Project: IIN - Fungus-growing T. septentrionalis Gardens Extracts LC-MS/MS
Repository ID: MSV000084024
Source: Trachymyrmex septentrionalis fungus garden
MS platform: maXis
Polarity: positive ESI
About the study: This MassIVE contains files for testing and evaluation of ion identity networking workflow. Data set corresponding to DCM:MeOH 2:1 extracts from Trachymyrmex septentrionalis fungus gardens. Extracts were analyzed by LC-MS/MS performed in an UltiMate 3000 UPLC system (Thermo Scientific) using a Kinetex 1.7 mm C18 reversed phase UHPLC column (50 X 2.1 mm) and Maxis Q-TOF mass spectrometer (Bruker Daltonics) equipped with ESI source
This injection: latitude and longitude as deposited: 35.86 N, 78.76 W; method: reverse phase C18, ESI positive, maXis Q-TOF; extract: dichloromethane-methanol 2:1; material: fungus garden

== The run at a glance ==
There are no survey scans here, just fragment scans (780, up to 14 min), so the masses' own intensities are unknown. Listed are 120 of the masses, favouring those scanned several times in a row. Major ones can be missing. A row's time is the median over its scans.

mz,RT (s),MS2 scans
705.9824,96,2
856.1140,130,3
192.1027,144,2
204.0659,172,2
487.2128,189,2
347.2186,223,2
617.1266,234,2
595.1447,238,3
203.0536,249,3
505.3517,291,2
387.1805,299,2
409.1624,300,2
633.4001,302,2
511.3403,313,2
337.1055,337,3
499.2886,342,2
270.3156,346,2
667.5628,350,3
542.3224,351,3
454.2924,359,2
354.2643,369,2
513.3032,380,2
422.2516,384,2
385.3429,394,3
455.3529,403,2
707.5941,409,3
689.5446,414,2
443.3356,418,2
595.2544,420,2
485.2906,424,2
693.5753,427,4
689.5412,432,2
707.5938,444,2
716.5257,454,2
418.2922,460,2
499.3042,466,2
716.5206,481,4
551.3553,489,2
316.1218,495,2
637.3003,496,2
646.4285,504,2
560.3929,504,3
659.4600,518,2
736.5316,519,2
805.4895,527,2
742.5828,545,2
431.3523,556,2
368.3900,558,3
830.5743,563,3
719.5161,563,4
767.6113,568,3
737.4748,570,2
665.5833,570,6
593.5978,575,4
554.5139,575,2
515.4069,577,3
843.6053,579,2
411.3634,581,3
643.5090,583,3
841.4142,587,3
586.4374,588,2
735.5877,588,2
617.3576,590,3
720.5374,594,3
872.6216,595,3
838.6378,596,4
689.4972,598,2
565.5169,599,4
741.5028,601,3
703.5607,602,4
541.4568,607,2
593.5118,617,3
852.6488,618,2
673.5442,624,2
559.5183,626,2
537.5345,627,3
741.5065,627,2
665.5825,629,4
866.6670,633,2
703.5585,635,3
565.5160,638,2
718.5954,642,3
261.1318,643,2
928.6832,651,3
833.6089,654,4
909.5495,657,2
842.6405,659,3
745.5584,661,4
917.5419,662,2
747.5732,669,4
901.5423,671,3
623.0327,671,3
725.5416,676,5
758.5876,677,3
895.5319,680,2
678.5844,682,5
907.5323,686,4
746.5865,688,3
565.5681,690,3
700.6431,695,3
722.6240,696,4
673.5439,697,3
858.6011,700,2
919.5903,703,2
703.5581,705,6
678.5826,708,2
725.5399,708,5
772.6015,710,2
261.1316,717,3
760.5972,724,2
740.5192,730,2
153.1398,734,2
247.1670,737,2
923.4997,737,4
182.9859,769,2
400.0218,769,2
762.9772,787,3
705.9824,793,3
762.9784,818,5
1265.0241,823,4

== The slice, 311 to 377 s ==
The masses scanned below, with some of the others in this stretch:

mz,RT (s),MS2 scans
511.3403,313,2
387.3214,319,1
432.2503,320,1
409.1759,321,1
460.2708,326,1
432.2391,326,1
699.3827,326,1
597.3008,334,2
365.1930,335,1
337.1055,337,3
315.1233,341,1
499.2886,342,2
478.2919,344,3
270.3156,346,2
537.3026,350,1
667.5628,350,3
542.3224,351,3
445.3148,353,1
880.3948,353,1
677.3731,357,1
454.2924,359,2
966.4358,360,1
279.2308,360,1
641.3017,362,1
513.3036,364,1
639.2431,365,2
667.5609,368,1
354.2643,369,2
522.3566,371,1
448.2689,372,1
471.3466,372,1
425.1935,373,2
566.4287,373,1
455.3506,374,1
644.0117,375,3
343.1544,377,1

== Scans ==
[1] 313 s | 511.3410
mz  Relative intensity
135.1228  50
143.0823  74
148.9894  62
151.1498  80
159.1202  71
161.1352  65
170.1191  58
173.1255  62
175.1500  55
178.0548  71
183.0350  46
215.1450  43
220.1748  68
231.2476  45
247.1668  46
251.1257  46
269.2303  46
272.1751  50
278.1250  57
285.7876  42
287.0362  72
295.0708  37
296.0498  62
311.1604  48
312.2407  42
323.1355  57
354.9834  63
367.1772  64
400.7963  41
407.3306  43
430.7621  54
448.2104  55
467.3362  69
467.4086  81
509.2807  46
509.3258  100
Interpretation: Best ion formula, uncertain: C30H48NaO5+. This ion alone may not settle the call. Much of the strong signal is not assigned to this ion.

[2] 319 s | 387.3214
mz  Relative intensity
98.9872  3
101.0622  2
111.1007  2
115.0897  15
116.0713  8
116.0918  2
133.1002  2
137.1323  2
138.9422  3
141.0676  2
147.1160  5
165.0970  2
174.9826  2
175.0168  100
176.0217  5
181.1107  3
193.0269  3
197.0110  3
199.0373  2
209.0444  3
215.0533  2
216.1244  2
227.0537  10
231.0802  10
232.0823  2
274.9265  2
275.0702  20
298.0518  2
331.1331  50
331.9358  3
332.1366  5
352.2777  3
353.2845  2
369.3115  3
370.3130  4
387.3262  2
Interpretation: The ion is C21H43N2O4+.

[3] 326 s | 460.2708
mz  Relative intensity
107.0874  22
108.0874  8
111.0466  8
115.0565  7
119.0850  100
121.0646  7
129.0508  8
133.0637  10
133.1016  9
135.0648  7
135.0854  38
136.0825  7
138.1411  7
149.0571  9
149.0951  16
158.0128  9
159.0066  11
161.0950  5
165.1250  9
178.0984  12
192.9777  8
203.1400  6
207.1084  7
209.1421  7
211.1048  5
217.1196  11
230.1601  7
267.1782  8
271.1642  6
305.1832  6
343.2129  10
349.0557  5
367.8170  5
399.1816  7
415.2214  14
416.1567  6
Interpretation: The ion is C26H38NO6+. Estimated probability 0.95.
Peak formulas, by exact mass: 119.0850 = C9H11+ | 121.0646 = C8H9O+ | 133.0637 = C9H9O+ | 133.1016 = C10H13+ | 135.0648 = C5H11O4+ | 149.0951 = C10H13O+ | 161.0950 = C11H13O+ | 267.1782 = C12H27O6+ | 343.2129 = C18H31O6+

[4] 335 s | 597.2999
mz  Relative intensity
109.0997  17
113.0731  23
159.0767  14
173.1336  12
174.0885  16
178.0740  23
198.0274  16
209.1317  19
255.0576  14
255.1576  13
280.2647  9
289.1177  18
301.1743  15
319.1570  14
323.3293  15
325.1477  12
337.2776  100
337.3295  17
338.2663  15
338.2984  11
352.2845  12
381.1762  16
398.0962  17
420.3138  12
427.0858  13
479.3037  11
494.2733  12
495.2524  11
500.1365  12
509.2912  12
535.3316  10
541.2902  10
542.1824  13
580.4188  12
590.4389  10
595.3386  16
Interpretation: Best ion formula, uncertain: C27H50O12P+. This scan alone may not settle the call.

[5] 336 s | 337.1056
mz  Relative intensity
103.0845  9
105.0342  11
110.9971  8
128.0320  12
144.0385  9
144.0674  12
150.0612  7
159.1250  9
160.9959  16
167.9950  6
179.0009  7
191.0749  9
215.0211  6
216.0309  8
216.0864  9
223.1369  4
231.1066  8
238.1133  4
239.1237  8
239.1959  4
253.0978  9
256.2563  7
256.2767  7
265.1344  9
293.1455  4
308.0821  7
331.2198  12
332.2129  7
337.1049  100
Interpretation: The ion is C18H18NaO5+. This scan alone may not settle the call.

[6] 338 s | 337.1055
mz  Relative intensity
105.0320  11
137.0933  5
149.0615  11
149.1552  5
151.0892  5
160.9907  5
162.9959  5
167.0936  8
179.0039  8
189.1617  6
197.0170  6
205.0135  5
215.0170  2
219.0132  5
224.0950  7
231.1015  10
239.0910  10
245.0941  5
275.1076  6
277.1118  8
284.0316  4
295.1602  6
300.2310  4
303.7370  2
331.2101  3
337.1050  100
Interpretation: The ion is C18H18NaO5+. This scan alone may not settle the call.

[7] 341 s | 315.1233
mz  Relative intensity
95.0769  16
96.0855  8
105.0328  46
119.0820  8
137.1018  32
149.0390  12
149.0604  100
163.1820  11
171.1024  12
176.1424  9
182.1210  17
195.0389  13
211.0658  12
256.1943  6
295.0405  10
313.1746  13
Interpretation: [M+H]+ of C18H18O5; best candidate, uncertain: Diethylene glycol dibenzoate, O=C(OCCOCCOC(=O)c1ccccc1)c1ccccc1. Estimated probability 0.70.
Ranked candidates for C18H18O5 [M+H]+: Diethylene glycol dibenzoate, O=C(OCCOCCOC(=O)c1ccccc1)c1ccccc1 (0.70) | other (0.30)
Peak formulas, by exact mass: 105.0328 = C7H5O+ | 149.0604 = C9H9O2+

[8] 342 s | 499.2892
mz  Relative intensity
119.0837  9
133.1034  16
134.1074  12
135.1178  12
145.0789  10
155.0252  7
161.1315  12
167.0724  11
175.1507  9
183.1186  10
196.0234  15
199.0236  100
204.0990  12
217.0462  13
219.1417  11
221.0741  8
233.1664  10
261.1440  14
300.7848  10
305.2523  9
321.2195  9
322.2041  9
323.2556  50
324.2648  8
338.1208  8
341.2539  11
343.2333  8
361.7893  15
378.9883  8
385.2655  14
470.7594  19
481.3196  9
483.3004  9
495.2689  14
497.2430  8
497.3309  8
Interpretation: Neutral losses: C6H8O6 to 323.2556. By mass alone: 135.1178 C10H15+. No formula scored well. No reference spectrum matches.

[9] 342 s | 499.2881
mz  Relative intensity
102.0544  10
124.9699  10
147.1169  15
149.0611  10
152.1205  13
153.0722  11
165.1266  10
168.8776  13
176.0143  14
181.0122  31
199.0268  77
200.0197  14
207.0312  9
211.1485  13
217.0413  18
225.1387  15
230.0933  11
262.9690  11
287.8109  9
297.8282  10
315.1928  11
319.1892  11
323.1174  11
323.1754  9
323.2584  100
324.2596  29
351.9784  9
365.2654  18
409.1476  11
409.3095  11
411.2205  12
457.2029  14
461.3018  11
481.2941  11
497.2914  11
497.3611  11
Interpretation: Neutral losses: C6H8O6 to 323.2584. By mass alone: 147.1169 C11H15+, 102.0544 C4H8NO2+. No formula scored well. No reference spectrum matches.

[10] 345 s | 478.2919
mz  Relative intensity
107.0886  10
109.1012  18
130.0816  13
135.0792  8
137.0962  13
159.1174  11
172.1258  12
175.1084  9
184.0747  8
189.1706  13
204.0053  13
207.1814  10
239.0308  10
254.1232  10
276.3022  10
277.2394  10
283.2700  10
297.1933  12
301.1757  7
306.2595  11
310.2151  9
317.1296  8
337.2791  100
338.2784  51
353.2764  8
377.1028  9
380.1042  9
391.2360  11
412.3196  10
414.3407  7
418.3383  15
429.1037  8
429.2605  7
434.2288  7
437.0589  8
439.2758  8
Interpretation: Best ion formula, uncertain: C23H45NO7P+.

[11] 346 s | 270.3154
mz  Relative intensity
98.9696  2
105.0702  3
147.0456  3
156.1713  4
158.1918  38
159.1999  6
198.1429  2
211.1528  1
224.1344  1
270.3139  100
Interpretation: The ion is C18H40N+. This scan alone may not settle the call.

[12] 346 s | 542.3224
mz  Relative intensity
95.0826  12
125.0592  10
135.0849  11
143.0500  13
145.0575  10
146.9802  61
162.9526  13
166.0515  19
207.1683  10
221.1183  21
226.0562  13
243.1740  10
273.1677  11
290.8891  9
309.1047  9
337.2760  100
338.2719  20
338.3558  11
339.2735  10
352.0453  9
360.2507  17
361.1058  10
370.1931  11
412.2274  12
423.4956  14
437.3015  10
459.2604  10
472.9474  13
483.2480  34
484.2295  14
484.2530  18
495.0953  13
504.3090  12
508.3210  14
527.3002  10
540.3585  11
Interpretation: Best ion formula, uncertain: C28H49NO7P+. This scan alone may not settle the call.

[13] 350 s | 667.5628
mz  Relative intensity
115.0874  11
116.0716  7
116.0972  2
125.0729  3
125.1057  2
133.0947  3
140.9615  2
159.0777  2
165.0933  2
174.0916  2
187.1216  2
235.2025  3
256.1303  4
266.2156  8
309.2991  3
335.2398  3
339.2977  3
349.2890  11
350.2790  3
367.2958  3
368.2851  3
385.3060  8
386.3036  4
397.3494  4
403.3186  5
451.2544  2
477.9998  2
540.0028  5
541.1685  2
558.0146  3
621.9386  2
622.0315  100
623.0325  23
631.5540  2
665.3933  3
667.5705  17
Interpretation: By mass alone: 116.0716 C5H10NO2+, 115.0874 C5H11N2O+. No formula scored well. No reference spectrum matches.

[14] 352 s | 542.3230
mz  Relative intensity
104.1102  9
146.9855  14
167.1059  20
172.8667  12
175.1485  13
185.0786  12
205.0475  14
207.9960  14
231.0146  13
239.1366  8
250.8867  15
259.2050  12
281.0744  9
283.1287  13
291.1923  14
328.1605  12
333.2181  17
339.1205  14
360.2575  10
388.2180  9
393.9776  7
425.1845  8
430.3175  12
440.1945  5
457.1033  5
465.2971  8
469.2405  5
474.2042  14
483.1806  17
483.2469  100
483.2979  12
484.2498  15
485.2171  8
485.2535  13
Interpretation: A weak lead: LPC 20:5, C28H48NO7P, [M+H]+. Estimated probability 0.57.
Peak formulas, by exact mass: 167.1059 = C10H15O2+ | 175.1485 = C13H19+ | 205.0475 = C4H14O7P+ | 259.2050 = C18H27O+ | 283.1287 = C11H24O6P+ | 333.2181 = C17H34O4P+ | 465.2971 = C23H46O7P+ | 483.2469 = C25H40O7P+

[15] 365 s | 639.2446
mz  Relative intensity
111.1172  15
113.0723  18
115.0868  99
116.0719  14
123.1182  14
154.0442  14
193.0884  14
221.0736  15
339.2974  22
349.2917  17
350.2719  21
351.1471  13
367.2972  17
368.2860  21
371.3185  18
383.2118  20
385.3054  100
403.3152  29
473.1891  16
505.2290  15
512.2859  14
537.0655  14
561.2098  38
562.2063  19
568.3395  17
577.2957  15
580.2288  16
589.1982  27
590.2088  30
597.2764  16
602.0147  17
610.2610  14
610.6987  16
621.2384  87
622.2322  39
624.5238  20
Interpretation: Best ion formula, uncertain: C35H35N4O8+. This scan alone may not settle the call.

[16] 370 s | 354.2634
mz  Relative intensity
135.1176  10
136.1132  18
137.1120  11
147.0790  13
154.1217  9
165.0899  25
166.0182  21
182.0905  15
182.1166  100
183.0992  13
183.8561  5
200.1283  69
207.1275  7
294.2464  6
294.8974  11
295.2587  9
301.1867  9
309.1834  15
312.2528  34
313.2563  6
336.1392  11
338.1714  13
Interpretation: Best ion formula, uncertain: C20H36NO4+. Estimated probability 0.89.
Peak formulas, by exact mass: 135.1176 = C10H15+ | 136.1132 = C9H14N+ | 147.0790 = C10H11O+ | 154.1217 = C9H16NO+ | 165.0899 = C10H13O2+ | 182.1166 = C10H16NO2+ | 200.1283 = C10H18NO3+ | 312.2528 = C18H34NO3+

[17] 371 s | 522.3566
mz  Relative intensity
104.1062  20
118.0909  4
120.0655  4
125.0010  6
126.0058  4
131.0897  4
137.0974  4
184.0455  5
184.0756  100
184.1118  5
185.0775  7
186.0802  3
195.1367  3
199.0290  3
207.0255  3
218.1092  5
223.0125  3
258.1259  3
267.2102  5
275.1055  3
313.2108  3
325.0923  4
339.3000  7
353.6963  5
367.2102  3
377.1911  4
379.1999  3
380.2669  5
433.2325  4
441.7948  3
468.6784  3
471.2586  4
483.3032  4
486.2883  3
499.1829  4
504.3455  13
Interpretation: The ion is C26H53NO7P+. Estimated probability 0.98. Class: Glycerophospholipids.
Peak formulas, by exact mass: 104.1062 = C5H14NO+ | 125.0010 = C2H6O4P+ | 184.0756 = C12H10NO+ | 184.1118 = C13H14N+ | 504.3455 = C26H51NO6P+

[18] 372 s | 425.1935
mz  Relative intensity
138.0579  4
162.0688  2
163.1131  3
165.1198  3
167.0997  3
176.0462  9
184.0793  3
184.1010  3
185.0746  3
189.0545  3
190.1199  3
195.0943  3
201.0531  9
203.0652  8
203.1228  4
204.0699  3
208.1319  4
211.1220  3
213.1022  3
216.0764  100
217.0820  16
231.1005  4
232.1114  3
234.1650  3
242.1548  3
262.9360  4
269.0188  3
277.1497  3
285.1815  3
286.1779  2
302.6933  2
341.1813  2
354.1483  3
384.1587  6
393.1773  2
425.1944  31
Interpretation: Likely formula C23H30O6 ([M+Na]+, ion C23H30NaO6+). Estimated probability 0.91. Class: Benzene and substituted derivatives.
Ranked candidates for C23H30O6 [M+Na]+: C=CCc1cc(OC)c(OC(C)Cc2cc(OC)c(OC)c(OC)c2)c(OC)c1 (0.48) | C=CCc1cc(OC)c(OC(C)C(OCC)c2ccc(O)c(OC)c2)c(OC)c1 (0.09) | other (0.43)

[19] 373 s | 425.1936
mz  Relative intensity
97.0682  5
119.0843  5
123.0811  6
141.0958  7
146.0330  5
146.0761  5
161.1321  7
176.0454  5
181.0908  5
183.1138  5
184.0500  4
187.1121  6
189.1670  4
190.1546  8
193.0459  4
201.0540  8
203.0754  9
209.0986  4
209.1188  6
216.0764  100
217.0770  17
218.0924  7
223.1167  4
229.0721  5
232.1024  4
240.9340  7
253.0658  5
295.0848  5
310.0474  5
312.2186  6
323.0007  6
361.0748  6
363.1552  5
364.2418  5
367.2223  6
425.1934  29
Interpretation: Likely formula C23H30O6 ([M+Na]+, ion C23H30NaO6+). Estimated probability 0.74.
Ranked candidates for C23H30O6 [M+Na]+: C=CCc1cc(OC)c(OC(C)C(OCC)c2ccc(O)c(OC)c2)c(OC)c1 (0.45) | C=CCc1cc(OC)c(OC(C)Cc2cc(OC)c(OC)c(OC)c2)c(OC)c1 (0.07) | other (0.48)
Peak formulas, by exact mass: 123.0811 = C8H11O+ | 161.1321 = C12H17+ | 187.1121 = C13H15O+ | 193.0459 = C8H10NaO4+ | 201.0540 = C12H9O3+ | 209.1188 = C12H17O3+ | 223.1167 = C9H19O6+ | 229.0721 = C10H13O6+ | 363.1552 = C21H24NaO4+ | 425.1934 = precursor

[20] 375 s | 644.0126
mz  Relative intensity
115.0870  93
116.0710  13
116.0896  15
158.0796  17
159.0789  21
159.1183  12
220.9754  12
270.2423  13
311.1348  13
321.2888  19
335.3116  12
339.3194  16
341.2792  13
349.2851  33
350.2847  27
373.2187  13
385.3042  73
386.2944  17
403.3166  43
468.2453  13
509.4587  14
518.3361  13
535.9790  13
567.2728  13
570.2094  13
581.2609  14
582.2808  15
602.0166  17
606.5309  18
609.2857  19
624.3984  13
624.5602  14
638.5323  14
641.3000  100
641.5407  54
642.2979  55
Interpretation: By mass alone: 116.0710 C5H10NO2+, 115.0870 C5H11N2O+. No formula scored well. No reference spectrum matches.

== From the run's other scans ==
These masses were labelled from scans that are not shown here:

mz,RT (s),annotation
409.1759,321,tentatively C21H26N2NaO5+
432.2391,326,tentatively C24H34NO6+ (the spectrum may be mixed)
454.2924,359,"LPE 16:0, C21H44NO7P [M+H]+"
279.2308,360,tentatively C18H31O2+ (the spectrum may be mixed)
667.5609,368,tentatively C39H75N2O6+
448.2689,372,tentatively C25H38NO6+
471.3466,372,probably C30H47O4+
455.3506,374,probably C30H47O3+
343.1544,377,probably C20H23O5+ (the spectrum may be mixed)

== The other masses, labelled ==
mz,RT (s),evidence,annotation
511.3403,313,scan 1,tentatively C30H48NaO5+ (the spectrum may be mixed)
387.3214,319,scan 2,probably C21H43N2O4+
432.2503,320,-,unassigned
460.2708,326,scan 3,C26H38NO6+
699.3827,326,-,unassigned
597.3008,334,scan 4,tentatively C27H50O12P+
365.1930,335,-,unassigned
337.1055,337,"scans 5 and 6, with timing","probably [M+Na]+ of the molecule that gives 315.1233 (tentatively Diethylene glycol dibenzoate), usually a lab contaminant"
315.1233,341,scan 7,"tentatively Diethylene glycol dibenzoate, C18H18O5 [M+H]+, usually a lab contaminant"
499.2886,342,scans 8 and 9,unassigned
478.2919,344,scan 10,tentatively C23H45NO7P+
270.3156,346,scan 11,probably C18H40N+
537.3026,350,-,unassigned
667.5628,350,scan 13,unassigned
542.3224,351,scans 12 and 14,"tentatively LPC 20:5, C28H48NO7P [M+H]+"
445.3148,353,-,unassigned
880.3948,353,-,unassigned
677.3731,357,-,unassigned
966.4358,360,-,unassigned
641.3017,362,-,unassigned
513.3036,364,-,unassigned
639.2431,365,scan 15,tentatively C35H35N4O8+
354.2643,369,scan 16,tentatively C20H36NO4+
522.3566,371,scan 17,C26H53NO7P+
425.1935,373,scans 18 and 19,probably C23H30O6 [M+Na]+
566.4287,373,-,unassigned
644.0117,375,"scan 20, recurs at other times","unassigned (perhaps background, or a peak's tail)"

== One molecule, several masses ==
- At 341 s, 2 masses probably come from one molecule, tentatively Diethylene glycol dibenzoate (C18H18O5), usually a lab contaminant: 315.1233 [M+H]+ and 337.1055 [M+Na]+.